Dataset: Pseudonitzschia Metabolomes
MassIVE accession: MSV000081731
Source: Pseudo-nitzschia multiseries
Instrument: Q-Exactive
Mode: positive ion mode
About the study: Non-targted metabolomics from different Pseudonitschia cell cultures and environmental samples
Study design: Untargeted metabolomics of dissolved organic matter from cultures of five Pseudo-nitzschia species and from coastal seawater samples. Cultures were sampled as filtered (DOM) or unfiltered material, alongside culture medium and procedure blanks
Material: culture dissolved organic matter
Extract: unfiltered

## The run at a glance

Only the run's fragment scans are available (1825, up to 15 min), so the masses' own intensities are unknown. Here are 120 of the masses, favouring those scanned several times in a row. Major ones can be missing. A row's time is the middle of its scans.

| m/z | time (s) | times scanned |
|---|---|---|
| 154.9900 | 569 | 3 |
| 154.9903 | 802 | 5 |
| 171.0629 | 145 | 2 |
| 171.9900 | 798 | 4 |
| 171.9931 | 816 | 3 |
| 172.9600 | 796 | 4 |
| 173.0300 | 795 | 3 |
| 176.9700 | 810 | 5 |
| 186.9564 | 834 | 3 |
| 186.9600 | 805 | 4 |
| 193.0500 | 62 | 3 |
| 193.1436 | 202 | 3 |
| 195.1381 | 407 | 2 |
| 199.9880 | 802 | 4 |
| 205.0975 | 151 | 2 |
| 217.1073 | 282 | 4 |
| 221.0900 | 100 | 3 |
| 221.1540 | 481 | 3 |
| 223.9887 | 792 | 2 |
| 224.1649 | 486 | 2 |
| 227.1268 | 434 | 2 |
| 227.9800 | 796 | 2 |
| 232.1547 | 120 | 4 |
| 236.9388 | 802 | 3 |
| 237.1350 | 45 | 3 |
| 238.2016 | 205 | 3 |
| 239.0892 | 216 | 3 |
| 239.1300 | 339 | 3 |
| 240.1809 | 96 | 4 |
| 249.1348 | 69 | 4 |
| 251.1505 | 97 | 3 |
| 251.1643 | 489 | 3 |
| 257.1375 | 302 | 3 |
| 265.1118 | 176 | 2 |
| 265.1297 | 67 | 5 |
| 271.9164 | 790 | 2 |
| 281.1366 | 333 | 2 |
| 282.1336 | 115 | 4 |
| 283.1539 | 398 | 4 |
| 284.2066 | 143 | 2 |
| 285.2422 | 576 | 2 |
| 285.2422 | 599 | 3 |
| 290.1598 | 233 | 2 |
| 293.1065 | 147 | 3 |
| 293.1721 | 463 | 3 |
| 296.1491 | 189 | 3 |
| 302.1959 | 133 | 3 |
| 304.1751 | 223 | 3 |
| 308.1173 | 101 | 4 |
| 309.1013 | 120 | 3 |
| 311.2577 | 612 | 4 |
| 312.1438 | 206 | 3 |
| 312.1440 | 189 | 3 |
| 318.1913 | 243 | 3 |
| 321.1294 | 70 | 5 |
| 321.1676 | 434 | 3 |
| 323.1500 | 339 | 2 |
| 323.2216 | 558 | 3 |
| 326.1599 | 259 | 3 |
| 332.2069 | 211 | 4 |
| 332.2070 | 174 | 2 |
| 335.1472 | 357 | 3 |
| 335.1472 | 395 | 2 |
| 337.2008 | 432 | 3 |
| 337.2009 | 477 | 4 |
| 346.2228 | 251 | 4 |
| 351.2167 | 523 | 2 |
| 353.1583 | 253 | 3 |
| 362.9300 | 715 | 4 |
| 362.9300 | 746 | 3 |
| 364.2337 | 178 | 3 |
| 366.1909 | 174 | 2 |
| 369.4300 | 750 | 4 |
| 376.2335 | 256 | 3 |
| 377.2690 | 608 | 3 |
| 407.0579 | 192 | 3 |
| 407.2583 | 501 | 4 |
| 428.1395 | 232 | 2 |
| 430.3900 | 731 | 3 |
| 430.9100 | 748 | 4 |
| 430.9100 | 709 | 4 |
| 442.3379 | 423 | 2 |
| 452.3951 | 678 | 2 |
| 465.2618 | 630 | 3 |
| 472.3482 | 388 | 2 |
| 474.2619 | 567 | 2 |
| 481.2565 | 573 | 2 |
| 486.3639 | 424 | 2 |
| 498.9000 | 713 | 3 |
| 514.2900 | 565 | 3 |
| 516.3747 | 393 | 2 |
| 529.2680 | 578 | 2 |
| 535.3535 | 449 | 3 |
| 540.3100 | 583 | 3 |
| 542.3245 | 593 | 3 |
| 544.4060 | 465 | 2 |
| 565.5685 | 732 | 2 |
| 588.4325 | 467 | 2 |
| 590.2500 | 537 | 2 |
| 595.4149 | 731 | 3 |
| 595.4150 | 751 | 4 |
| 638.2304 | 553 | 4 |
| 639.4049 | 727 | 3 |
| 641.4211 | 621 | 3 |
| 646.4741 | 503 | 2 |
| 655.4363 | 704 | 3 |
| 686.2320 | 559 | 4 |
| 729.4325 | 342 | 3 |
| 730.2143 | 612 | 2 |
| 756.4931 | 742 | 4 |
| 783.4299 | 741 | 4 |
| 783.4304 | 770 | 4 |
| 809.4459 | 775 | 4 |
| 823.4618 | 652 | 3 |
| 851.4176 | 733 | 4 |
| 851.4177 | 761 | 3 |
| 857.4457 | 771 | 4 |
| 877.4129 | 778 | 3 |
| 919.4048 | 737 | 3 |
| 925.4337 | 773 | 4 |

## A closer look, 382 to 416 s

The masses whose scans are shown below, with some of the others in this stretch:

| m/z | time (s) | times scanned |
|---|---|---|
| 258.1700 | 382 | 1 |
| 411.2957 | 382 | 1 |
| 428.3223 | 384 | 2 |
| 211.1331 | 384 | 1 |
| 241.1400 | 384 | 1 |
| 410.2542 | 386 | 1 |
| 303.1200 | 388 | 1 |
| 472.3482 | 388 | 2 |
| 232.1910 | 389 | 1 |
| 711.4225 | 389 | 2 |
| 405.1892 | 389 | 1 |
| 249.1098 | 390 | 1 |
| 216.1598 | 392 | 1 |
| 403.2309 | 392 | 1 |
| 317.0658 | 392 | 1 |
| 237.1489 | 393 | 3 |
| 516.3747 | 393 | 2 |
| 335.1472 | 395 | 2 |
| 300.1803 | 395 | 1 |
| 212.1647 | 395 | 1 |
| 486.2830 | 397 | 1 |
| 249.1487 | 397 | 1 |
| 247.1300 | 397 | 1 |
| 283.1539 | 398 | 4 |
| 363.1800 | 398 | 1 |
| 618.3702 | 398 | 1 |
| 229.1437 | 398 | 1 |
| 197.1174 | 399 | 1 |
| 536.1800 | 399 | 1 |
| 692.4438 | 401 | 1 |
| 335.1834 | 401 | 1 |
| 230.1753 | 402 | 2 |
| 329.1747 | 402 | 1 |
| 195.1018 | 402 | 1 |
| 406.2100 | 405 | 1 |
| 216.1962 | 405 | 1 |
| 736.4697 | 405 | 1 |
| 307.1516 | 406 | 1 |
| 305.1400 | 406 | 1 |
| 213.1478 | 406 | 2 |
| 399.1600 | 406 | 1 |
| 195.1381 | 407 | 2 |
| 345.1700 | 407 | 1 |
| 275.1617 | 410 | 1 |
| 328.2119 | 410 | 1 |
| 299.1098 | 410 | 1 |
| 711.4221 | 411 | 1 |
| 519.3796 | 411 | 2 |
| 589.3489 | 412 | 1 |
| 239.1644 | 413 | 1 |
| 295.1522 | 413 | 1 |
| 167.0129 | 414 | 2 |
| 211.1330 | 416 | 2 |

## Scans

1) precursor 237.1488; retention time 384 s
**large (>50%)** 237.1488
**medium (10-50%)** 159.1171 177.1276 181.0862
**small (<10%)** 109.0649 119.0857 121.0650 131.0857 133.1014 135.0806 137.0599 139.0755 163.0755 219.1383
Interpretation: The ion is C14H21O3+.
Fragment ions:
  m/z 109.0649 C7H9O+
  m/z 119.0857 C9H11+
  m/z 121.0650 C8H9O+
  m/z 131.0857 C10H11+
  m/z 133.1014 C10H13+
  m/z 135.0806 C9H11O+
  m/z 137.0599 C8H9O2+
  m/z 139.0755 C8H11O2+ loss of C6H10O
  m/z 159.1171 C12H15+ loss of C2H6O3
  m/z 163.0755 C10H11O2+ loss of C4H10O
  m/z 177.1276 C12H17O+ loss of C2H4O2
  m/z 181.0862 C10H13O3+ loss of C4H8
  m/z 219.1383 C14H19O2+ loss of H2O
  m/z 237.1488 C14H21O3+ precursor

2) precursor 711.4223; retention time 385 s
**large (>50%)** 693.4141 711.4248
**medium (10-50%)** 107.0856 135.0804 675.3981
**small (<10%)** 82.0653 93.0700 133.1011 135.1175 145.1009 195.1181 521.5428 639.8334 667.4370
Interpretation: Neutral losses: H2O to 693.4141. Low-mass fragments fit 145.1009 C11H13+, 135.1175 C10H15+, 135.0804 C9H11O+, 133.1011 C10H13+, 107.0856 C8H11+, 93.0700 C7H9+, 82.0653 C5H8N+. No confident formula. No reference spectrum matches.

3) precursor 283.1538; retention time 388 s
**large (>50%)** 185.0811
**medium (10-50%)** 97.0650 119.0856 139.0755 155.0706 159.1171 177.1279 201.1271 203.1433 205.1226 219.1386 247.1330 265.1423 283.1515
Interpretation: The ion is C15H23O5+.
Fragment ions:
  m/z 97.0650 C6H9O+
  m/z 119.0856 C9H11+
  m/z 139.0755 C8H11O2+
  m/z 155.0706 C8H11O3+
  m/z 159.1171 C12H15+
  m/z 177.1279 C12H17O+
  m/z 185.0811 C9H13O4+ loss of C6H10O
  m/z 201.1271 C14H17O+
  m/z 203.1433 C14H19O+ loss of CH4O4
  m/z 205.1226 C13H17O2+ loss of C2H6O3
  m/z 219.1386 C14H19O2+ loss of CH2O2 + H2O
  m/z 247.1330 C15H19O3+ loss of 2 H2O
  m/z 283.1515 C15H23O5+ precursor

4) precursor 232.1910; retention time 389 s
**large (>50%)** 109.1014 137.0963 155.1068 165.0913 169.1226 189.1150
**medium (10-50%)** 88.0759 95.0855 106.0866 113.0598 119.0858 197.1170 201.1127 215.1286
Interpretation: Best ion formula, uncertain: C12H26NO3+. A better scan would help confirm this.
Fragment ions:
  m/z 95.0855 C7H11+
  m/z 109.1014 C8H13+
  m/z 113.0598 C6H9O2+
  m/z 119.0858 C9H11+
  m/z 137.0963 C9H13O+
  m/z 155.1068 C9H15O2+
  m/z 169.1226 C10H17O2+

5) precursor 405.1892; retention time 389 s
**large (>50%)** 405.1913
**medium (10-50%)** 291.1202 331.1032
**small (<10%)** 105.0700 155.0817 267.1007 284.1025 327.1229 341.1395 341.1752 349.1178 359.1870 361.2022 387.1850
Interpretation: Best ion formula, uncertain: C22H29O7+. A better scan would help confirm this.

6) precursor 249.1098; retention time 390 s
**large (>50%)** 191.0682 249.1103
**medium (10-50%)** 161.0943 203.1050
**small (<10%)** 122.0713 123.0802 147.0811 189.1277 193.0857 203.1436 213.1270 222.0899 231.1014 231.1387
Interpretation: Ion C12H18NaO4+, likely [M+Na]+ of C12H18O4; structure open.
Fragment ions:
  m/z 147.0811 C10H11O+
  m/z 161.0943 C9H14NaO+ loss of C3H4O3
  m/z 191.0682 C9H12NaO3+ loss of C3H6O
  m/z 203.1050 C11H16NaO2+ loss of CH2O2
  m/z 249.1103 C12H18NaO4+ precursor

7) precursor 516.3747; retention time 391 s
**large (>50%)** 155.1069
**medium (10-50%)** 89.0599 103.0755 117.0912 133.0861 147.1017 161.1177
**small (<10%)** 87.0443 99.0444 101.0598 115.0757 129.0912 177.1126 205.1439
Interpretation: Ion C24H54NO10+, likely [M+NH4]+ of C24H50O10; structure open.
Fragment ions:
  m/z 87.0443 C4H7O2+
  m/z 89.0599 C4H9O2+
  m/z 99.0444 C5H7O2+
  m/z 101.0598 C5H9O2+
  m/z 103.0755 C5H11O2+
  m/z 115.0757 C6H11O2+
  m/z 117.0912 C6H13O2+
  m/z 129.0912 C7H13O2+
  m/z 133.0861 C6H13O3+
  m/z 147.1017 C7H15O3+
  m/z 155.1069 C9H15O2+
  m/z 161.1177 C8H17O3+
  m/z 177.1126 C8H17O4+
  m/z 205.1439 C10H21O4+

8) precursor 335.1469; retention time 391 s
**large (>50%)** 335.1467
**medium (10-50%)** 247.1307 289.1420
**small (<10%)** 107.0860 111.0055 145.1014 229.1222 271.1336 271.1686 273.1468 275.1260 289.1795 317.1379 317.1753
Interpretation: Ion C16H24NaO6+, likely [M+Na]+ of C16H24O6; structure open.
Fragment ions:
  m/z 107.0860 C8H11+
  m/z 111.0055 C3H4NaO3+
  m/z 145.1014 C11H13+
  m/z 229.1222 C15H17O2+
  m/z 247.1307 C13H20NaO3+ loss of C3H4O3
  m/z 273.1468 C15H22NaO3+ loss of CH2O3
  m/z 275.1260 C14H20NaO4+ loss of C2H4O2
  m/z 289.1420 C15H22NaO4+ loss of CH2O2
  m/z 335.1467 C16H24NaO6+ precursor

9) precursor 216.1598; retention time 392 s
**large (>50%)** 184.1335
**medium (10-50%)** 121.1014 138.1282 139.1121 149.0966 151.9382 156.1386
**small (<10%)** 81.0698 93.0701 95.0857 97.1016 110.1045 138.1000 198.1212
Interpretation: Ion C11H22NO3+, likely [M+H]+ of C11H21NO3; structure open.
Fragment ions:
  m/z 81.0698 C6H9+
  m/z 93.0701 C7H9+
  m/z 95.0857 C7H11+
  m/z 97.1016 C7H13+
  m/z 121.1014 C9H13+
  m/z 138.1282 C9H16N+ loss of C2H6O3
  m/z 139.1121 C9H15O+ loss of C2H7NO2
  m/z 149.0966 C10H13O+
  m/z 156.1386 C9H18NO+ loss of C2H4O2
  m/z 184.1335 C10H18NO2+ loss of CH4O

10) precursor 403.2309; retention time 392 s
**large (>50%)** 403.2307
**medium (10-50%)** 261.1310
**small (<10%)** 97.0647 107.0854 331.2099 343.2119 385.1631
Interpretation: Ion C18H36NaO8+, likely [M+Na]+ of C18H36O8; structure open.
Fragment ions:
  m/z 261.1310 C10H22NaO6+
  m/z 331.2099 C15H32NaO6+ loss of C3H4O2
  m/z 403.2307 C18H36NaO8+ precursor

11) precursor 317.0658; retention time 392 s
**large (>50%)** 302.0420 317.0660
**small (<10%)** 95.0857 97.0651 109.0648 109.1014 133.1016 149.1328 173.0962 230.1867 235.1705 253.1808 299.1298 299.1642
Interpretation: The ion is C16H13O7+. Likely class: Flavonoids.
Fragment ions:
  m/z 302.0420 C15H10O7+•
  m/z 317.0660 C16H13O7+ precursor

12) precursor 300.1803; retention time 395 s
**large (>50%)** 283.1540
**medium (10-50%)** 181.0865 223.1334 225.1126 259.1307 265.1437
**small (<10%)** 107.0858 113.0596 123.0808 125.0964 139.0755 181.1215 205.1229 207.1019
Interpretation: Ion C15H26NO5+, likely [M+NH4]+ of C15H22O5; structure open.
Fragment ions:
  m/z 107.0858 C8H11+
  m/z 113.0596 C6H9O2+
  m/z 123.0808 C8H11O+
  m/z 125.0964 C8H13O+
  m/z 139.0755 C8H11O2+
  m/z 181.0865 C10H13O3+
  m/z 205.1229 C13H17O2+
  m/z 207.1019 C12H15O3+
  m/z 223.1334 C13H19O3+ loss of C2H7NO2
  m/z 225.1126 C12H17O4+ loss of C3H9NO
  m/z 265.1437 C15H21O4+ loss of H2O + NH3
  m/z 283.1540 C15H23O5+ loss of NH3

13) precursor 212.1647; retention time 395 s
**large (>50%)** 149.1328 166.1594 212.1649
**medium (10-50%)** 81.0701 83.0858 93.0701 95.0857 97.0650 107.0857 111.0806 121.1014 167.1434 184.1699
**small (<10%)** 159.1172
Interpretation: The ion is C12H22NO2+.
Fragment ions:
  m/z 81.0701 C6H9+
  m/z 83.0858 C6H11+
  m/z 93.0701 C7H9+
  m/z 95.0857 C7H11+
  m/z 97.0650 C6H9O+
  m/z 107.0857 C8H11+
  m/z 111.0806 C7H11O+
  m/z 121.1014 C9H13+ loss of C3H9NO2
  m/z 149.1328 C11H17+ loss of CH5NO2
  m/z 159.1172 C12H15+ loss of 2 H2O + NH3
  m/z 166.1594 C11H20N+ loss of CH2O2
  m/z 167.1434 C11H19O+ loss of CH3NO
  m/z 184.1699 C11H22NO+ loss of CO
  m/z 212.1649 C12H22NO2+ precursor

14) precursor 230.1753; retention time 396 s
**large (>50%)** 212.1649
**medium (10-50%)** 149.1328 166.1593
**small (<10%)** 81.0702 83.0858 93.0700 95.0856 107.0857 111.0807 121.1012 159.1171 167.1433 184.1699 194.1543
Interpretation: Ion C12H24NO3+, likely [M+H]+ of C12H23NO3; structure open. Likely class: Fatty Acyls.
Ranked candidates for C12H23NO3 [M+H]+:
  12-amino-12-oxododecanoic acid, NC(=O)CCCCCCCCCCC(=O)O (in silico): 21%
  none of these: 79%
Fragment ions:
  m/z 81.0702 C6H9+
  m/z 83.0858 C6H11+
  m/z 93.0700 C7H9+
  m/z 107.0857 C8H11+
  m/z 149.1328 C11H17+
  m/z 166.1593 C11H20N+ loss of CH2O2 + H2O
  m/z 167.1433 C11H19O+ loss of CH5NO2
  m/z 184.1699 C11H22NO+ loss of CH2O2
  m/z 194.1543 C12H20NO+ loss of 2 H2O
  m/z 212.1649 C12H22NO2+ loss of H2O

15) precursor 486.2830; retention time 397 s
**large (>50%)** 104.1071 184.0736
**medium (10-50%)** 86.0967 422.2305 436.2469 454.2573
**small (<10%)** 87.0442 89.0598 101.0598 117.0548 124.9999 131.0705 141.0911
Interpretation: Best ion formula, uncertain: C21H45NO9P+.
Fragment ions:
  m/z 86.0967 C5H12N+
  m/z 104.1071 C5H14NO+
  m/z 124.9999 C2H6O4P+
  m/z 184.0736 C5H15NO4P+
  m/z 422.2305 C19H37NO7P+
  m/z 436.2469 C20H39NO7P+
  m/z 454.2573 C20H41NO8P+ loss of CH4O

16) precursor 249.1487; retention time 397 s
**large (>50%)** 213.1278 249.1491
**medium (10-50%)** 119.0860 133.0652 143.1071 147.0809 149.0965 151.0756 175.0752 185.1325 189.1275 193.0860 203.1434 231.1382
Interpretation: Ion C15H21O3+, likely [M+H]+ of C15H20O3; structure open.
Fragment ions:
  m/z 119.0860 C9H11+
  m/z 133.0652 C9H9O+
  m/z 143.1071 C8H15O2+
  m/z 147.0809 C10H11O+
  m/z 149.0965 C10H13O+
  m/z 151.0756 C9H11O2+ loss of C6H10O
  m/z 175.0752 C11H11O2+ loss of C4H10O
  m/z 185.1325 C14H17+ loss of CH2O2 + H2O
  m/z 189.1275 C13H17O+ loss of C2H4O2
  m/z 193.0860 C11H13O3+ loss of C4H8
  m/z 203.1434 C14H19O+ loss of CH2O2
  m/z 213.1278 C15H17O+ loss of 2 H2O
  m/z 231.1382 C15H19O2+ loss of H2O
  m/z 249.1491 C15H21O3+ precursor

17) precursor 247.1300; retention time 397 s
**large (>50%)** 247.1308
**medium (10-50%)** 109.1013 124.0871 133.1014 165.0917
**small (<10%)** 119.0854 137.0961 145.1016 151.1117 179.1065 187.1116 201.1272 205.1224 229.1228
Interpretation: Ion C13H20NaO3+, likely [M+Na]+ of C13H20O3; structure open. Another ion of the same compound would help confirm this.
Fragment ions:
  m/z 109.1013 C8H13+
  m/z 119.0854 C9H11+
  m/z 133.1014 C10H13+
  m/z 137.0961 C9H13O+
  m/z 145.1016 C11H13+
  m/z 151.1117 C10H15O+ loss of C3H5NaO2
  m/z 165.0917 C10H13O2+ loss of C3H7NaO
  m/z 179.1065 C11H15O2+ loss of C2H5NaO
  m/z 187.1116 C13H15O+
  m/z 205.1224 C13H17O2+
  m/z 247.1308 C13H20NaO3+ precursor

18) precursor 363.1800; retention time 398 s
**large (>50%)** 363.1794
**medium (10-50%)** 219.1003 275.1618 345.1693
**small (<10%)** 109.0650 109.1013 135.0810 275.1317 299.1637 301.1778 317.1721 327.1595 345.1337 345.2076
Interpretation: The ion is C20H27O6+. A better scan would help confirm this.

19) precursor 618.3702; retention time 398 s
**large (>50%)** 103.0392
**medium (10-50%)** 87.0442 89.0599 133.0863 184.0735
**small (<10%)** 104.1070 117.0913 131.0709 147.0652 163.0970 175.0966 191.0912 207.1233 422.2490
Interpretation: Ion C27H56NO14+, likely [M+NH4]+ of C27H52O14; structure open.
Fragment ions:
  m/z 87.0442 C4H7O2+
  m/z 89.0599 C4H9O2+
  m/z 103.0392 C4H7O3+
  m/z 131.0709 C6H11O3+
  m/z 133.0863 C6H13O3+
  m/z 147.0652 C6H11O4+

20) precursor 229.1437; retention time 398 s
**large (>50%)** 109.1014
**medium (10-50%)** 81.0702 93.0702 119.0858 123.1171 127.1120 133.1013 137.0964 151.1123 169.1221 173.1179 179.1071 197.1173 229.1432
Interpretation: Ion C12H21O4+, likely [M+H]+ of C12H20O4; structure open.
Fragment ions:
  m/z 81.0702 C6H9+
  m/z 93.0702 C7H9+
  m/z 109.1014 C8H13+
  m/z 119.0858 C9H11+
  m/z 123.1171 C9H15+
  m/z 127.1120 C8H15O+
  m/z 133.1013 C10H13+
  m/z 137.0964 C9H13O+ loss of C3H8O3
  m/z 151.1123 C10H15O+ loss of C2H6O3
  m/z 169.1221 C10H17O2+ loss of C2H4O2
  m/z 173.1179 C9H17O3+ loss of C3H4O
  m/z 179.1071 C11H15O2+
  m/z 197.1173 C11H17O3+ loss of CH4O
  m/z 229.1432 C12H21O4+ precursor

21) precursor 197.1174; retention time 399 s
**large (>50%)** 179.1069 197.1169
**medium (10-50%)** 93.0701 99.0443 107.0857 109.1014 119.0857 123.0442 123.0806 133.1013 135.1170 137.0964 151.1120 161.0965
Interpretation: The ion is C11H17O3+. Likely class: Benzofurans.
Fragment ions:
  m/z 93.0701 C7H9+
  m/z 99.0443 C5H7O2+ loss of C6H10O
  m/z 107.0857 C8H11+ loss of C3H6O3
  m/z 109.1014 C8H13+ loss of C3H4O3
  m/z 119.0857 C9H11+ loss of C2H6O3
  m/z 123.0442 C7H7O2+ loss of C4H10O
  m/z 123.0806 C8H11O+ loss of C3H6O2
  m/z 133.1013 C10H13+ loss of CH2O2 + H2O
  m/z 135.1170 C10H15+ loss of CH2O3
  m/z 137.0964 C9H13O+ loss of C2H4O2
  m/z 151.1120 C10H15O+ loss of CH2O2
  m/z 161.0965 C11H13O+ loss of 2 H2O
  m/z 179.1069 C11H15O2+ loss of H2O
  m/z 197.1169 C11H17O3+ precursor

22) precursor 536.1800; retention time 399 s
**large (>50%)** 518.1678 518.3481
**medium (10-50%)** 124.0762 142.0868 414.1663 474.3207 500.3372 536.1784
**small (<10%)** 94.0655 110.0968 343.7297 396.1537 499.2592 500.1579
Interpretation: Low-mass fragments fit 142.0868 C7H12NO2+, 124.0762 C7H10NO+, 110.0968 C7H12N+, 94.0655 C6H8N+. No confident formula. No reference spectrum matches.

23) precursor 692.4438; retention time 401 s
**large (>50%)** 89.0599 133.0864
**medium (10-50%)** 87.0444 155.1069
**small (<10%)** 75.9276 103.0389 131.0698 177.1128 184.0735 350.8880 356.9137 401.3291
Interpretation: Ion C31H66NO15+, likely [M+NH4]+ of C31H62O15; structure open.
Ranked candidates for C31H62O15 [M+NH4]+:
  C=CCOCCOCCOCCOCCOCCOCCOCCOCCOCCOCCOCCOCCOCCOCCO: 26%
  CC(C)(C)OC(=O)CCOCCOCCOCCOCCOCCOCCOCCOCCOCCOCCOCCOCCO: 20%
  COC(=O)CCOCCOCCOCCOCCOCCOCCOCCOCCOCCOCCOCCOCCOC(C)C: 5%
  none of these: 49%
Fragment ions:
  m/z 87.0444 C4H7O2+
  m/z 89.0599 C4H9O2+
  m/z 103.0389 C4H7O3+
  m/z 131.0698 C6H11O3+
  m/z 133.0864 C6H13O3+
  m/z 155.1069 C9H15O2+
  m/z 177.1128 C8H17O4+

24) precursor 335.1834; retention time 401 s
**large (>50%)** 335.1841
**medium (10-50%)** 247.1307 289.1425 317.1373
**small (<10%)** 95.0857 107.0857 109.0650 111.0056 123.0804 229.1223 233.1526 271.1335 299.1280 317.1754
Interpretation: Ion C17H28NaO5+, likely [M+Na]+ of C17H28O5; structure open.
Ranked candidates for C17H28O5 [M+Na]+:
  Arteether, CCOC1OC2OC3(C)CCC4C(C)CCC(C1C)C24OO3: 15%
  CCC1OC2OC3(C)CCC4C(C)CCC(C1(C)O)C24OO3: 6%
  CC1CCC2C(C)C(CCO)OC3OC4(C)CCC1C32OO4: 4%
  none of these: 75%
Fragment ions:
  m/z 95.0857 C7H11+
  m/z 107.0857 C8H11+
  m/z 109.0650 C7H9O+
  m/z 111.0056 C3H4NaO3+
  m/z 123.0804 C8H11O+
  m/z 229.1223 C15H17O2+
  m/z 247.1307 C13H20NaO3+ loss of C4H8O2
  m/z 289.1425 C15H22NaO4+ loss of C2H6O
  m/z 335.1841 C17H28NaO5+ precursor

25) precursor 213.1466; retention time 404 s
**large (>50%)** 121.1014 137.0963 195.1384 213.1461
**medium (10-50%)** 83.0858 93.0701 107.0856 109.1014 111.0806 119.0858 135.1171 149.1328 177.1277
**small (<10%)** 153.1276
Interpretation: Low-mass fragments fit 137.0963 C9H13O+. No confident formula. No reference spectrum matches.

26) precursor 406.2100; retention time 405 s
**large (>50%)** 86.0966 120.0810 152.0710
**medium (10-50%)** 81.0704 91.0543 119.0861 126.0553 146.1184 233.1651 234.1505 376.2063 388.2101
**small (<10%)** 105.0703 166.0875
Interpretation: Low-mass fragments fit 152.0710 C8H10NO2+, 146.1184 C7H16NO2+, 126.0553 C6H8NO2+, 120.0810 C8H10N+, 119.0861 C9H11+, 105.0703 C8H9+, 91.0543 C7H7+, 86.0966 C5H12N+, 81.0704 C6H9+. No confident formula. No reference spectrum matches.

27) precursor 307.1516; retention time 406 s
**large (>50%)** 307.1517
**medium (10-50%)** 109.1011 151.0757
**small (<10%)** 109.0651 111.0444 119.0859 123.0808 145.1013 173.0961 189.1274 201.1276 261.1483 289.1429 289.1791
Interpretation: Best ion formula, uncertain: C15H24NaO5+.
Fragment ions:
  m/z 109.0651 C7H9O+
  m/z 109.1011 C8H13+
  m/z 111.0444 C6H7O2+
  m/z 119.0859 C9H11+
  m/z 123.0808 C8H11O+
  m/z 145.1013 C11H13+
  m/z 151.0757 C9H11O2+
  m/z 173.0961 C12H13O+
  m/z 189.1274 C13H17O+
  m/z 201.1276 C14H17O+
  m/z 307.1517 C15H24NaO5+ precursor

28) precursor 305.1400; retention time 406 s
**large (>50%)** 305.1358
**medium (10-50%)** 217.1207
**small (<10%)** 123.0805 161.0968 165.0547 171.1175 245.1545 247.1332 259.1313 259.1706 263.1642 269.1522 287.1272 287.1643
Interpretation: Low-mass fragments fit 171.1175 C13H15+, 123.0805 C8H11O+. No confident formula. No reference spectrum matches.

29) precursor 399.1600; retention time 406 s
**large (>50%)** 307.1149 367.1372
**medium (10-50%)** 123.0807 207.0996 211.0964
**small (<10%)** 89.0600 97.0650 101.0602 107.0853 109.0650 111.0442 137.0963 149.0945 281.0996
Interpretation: Low-mass fragments fit 123.0807 C8H11O+, 111.0442 C6H7O2+, 109.0650 C7H9O+, 107.0853 C8H11+, 97.0650 C6H9O+. No confident formula. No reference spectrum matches.

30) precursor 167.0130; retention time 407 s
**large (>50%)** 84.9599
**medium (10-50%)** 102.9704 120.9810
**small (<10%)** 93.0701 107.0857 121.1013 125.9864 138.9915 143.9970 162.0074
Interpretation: Likely inorganic or metal-containing ion.

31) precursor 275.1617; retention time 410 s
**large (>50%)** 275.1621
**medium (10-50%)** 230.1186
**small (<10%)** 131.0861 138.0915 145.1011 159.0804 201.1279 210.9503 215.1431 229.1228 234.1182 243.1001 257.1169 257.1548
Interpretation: Best ion formula, uncertain: C15H24NaO3+. A better scan would help confirm this.

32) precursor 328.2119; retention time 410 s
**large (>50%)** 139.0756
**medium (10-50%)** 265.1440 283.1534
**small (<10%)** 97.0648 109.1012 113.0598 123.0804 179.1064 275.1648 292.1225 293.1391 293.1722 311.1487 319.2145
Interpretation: Best ion formula, uncertain: C17H30NO5+.
Fragment ions:
  m/z 97.0648 C6H9O+
  m/z 109.1012 C8H13+
  m/z 113.0598 C6H9O2+
  m/z 123.0804 C8H11O+
  m/z 139.0756 C8H11O2+
  m/z 179.1064 C11H15O2+
  m/z 265.1440 C15H21O4+
  m/z 275.1648 C17H23O3+ loss of 2 H2O + NH3
  m/z 283.1534 C15H23O5+ loss of C2H7N

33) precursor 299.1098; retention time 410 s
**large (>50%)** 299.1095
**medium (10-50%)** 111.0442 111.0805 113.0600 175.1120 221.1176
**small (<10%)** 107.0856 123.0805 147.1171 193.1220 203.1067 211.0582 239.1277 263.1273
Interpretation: Low-mass fragments fit 147.1171 C11H15+, 123.0805 C8H11O+, 113.0600 C6H9O2+, 111.0805 C7H11O+, 111.0442 C6H7O2+, 107.0856 C8H11+. No confident formula. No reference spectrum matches.

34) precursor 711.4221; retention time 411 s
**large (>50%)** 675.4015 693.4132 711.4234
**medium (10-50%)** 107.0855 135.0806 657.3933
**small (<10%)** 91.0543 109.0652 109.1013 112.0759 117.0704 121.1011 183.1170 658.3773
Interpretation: Best ion formula, uncertain: C40H59N2O9+.
Fragment ions:
  m/z 91.0543 C7H7+
  m/z 107.0855 C8H11+
  m/z 109.0652 C7H9O+
  m/z 109.1013 C8H13+
  m/z 112.0759 C6H10NO+
  m/z 117.0704 C9H9+
  m/z 121.1011 C9H13+
  m/z 135.0806 C9H11O+
  m/z 183.1170 C14H15+
  m/z 657.3933 C40H53N2O6+ loss of 3 H2O
  m/z 658.3773 C40H52NO7+ loss of 2 H2O + NH3
  m/z 675.4015 C40H55N2O7+ loss of 2 H2O
  m/z 693.4132 C40H57N2O8+ loss of H2O
  m/z 711.4234 C40H59N2O9+ precursor

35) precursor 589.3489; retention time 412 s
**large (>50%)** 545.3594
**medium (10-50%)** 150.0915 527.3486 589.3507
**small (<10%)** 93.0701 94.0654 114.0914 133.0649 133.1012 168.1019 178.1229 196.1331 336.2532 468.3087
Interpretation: Best ion formula, uncertain: C32H49N2O8+.
Fragment ions:
  m/z 94.0654 C6H8N+
  m/z 114.0914 C6H12NO+
  m/z 133.0649 C9H9O+
  m/z 133.1012 C10H13+
  m/z 150.0915 C9H12NO+
  m/z 168.1019 C9H14NO2+
  m/z 178.1229 C11H16NO+
  m/z 196.1331 C11H18NO2+
  m/z 336.2532 C20H34NO3+
  m/z 527.3486 C31H47N2O5+ loss of CH2O3
  m/z 545.3594 C31H49N2O6+ loss of CO2
  m/z 589.3507 C32H49N2O8+ precursor

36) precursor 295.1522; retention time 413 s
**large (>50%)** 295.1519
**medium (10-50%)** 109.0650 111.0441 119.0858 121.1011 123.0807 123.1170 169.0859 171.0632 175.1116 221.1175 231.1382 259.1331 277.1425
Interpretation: Best ion formula, uncertain: C14H24NaO5+. Another ion of the same compound would help confirm this.
Fragment ions:
  m/z 109.0650 C7H9O+
  m/z 111.0441 C6H7O2+
  m/z 119.0858 C9H11+
  m/z 121.1011 C9H13+
  m/z 123.0807 C8H11O+
  m/z 123.1170 C9H15+
  m/z 169.0859 C9H13O3+
  m/z 171.0632 C6H12NaO4+
  m/z 175.1116 C12H15O+
  m/z 221.1175 C13H17O3+
  m/z 277.1425 C14H22NaO4+ loss of H2O
  m/z 295.1519 C14H24NaO5+ precursor

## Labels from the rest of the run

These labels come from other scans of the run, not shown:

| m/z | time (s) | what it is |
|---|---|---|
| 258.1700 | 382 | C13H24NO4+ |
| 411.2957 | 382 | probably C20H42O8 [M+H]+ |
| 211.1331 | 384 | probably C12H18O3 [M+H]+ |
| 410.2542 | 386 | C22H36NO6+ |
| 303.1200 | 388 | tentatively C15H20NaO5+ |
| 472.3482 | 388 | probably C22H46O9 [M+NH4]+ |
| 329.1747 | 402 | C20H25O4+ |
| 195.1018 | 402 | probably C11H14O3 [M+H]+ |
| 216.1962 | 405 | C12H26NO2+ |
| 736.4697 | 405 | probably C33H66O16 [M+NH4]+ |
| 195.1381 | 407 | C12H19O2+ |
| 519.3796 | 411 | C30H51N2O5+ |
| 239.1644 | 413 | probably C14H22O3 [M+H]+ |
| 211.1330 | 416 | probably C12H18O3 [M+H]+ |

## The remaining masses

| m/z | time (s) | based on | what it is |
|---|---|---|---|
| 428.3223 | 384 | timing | probably [M+NH4]+ of the molecule that gives 411.2957 (C20H42O8) |
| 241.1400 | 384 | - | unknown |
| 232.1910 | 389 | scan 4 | tentatively C12H26NO3+ |
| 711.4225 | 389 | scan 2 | unknown |
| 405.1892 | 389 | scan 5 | tentatively C22H29O7+ |
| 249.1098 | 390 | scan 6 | probably C12H18O4 [M+Na]+ |
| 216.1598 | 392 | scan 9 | probably C11H21NO3 [M+H]+ |
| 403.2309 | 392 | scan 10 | probably C18H36O8 [M+Na]+ |
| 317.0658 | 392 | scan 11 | C16H13O7+ |
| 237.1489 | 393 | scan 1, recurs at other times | C14H21O3+ (perhaps background, or a peak's tail) |
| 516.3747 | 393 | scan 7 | probably C24H50O10 [M+NH4]+ |
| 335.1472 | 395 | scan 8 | probably C16H24O6 [M+Na]+ |
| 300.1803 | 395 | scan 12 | probably C15H22O5 [M+NH4]+ |
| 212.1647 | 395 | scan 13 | C12H22NO2+ |
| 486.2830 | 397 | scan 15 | tentatively C21H45NO9P+ |
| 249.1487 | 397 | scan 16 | probably C15H20O3 [M+H]+ |
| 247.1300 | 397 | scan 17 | probably C13H20O3 [M+Na]+ |
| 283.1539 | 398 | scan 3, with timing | probably [M+H]+ of the molecule that gives 300.1803 (C15H22O5) |
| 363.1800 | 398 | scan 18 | probably C20H27O6+ |
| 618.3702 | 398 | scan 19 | probably C27H52O14 [M+NH4]+ |
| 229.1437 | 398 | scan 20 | probably C12H20O4 [M+H]+ |
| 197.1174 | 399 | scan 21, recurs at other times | C11H17O3+ (perhaps background, or a peak's tail) |
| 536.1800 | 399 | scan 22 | unknown |
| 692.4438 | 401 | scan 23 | probably C31H62O15 [M+NH4]+ |
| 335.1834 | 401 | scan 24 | probably C17H28O5 [M+Na]+ |
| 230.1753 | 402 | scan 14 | probably C12H23NO3 [M+H]+ |
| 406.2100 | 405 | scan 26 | unknown |
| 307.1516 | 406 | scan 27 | tentatively C15H24NaO5+ |
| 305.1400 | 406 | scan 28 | unknown |
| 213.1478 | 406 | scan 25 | unknown |
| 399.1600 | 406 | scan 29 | unknown |
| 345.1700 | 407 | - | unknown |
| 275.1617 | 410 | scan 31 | tentatively C15H24NaO3+ |
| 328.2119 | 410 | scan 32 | tentatively C17H30NO5+ |
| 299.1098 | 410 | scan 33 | unknown |
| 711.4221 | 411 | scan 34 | tentatively C40H59N2O9+ |
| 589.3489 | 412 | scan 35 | tentatively C32H49N2O8+ |
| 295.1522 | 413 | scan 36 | tentatively C14H24NaO5+ |
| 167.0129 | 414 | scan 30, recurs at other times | probably an inorganic or metal-containing ion (perhaps background, or a peak's tail) |

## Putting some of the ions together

- At 382 s, 2 masses probably come from one molecule, C20H42O8: 411.2957 [M+H]+ and 428.3223 [M+NH4]+.
- At 395 s, 2 masses probably come from one molecule, C15H22O5: 300.1803 [M+NH4]+ and 283.1539 [M+H]+.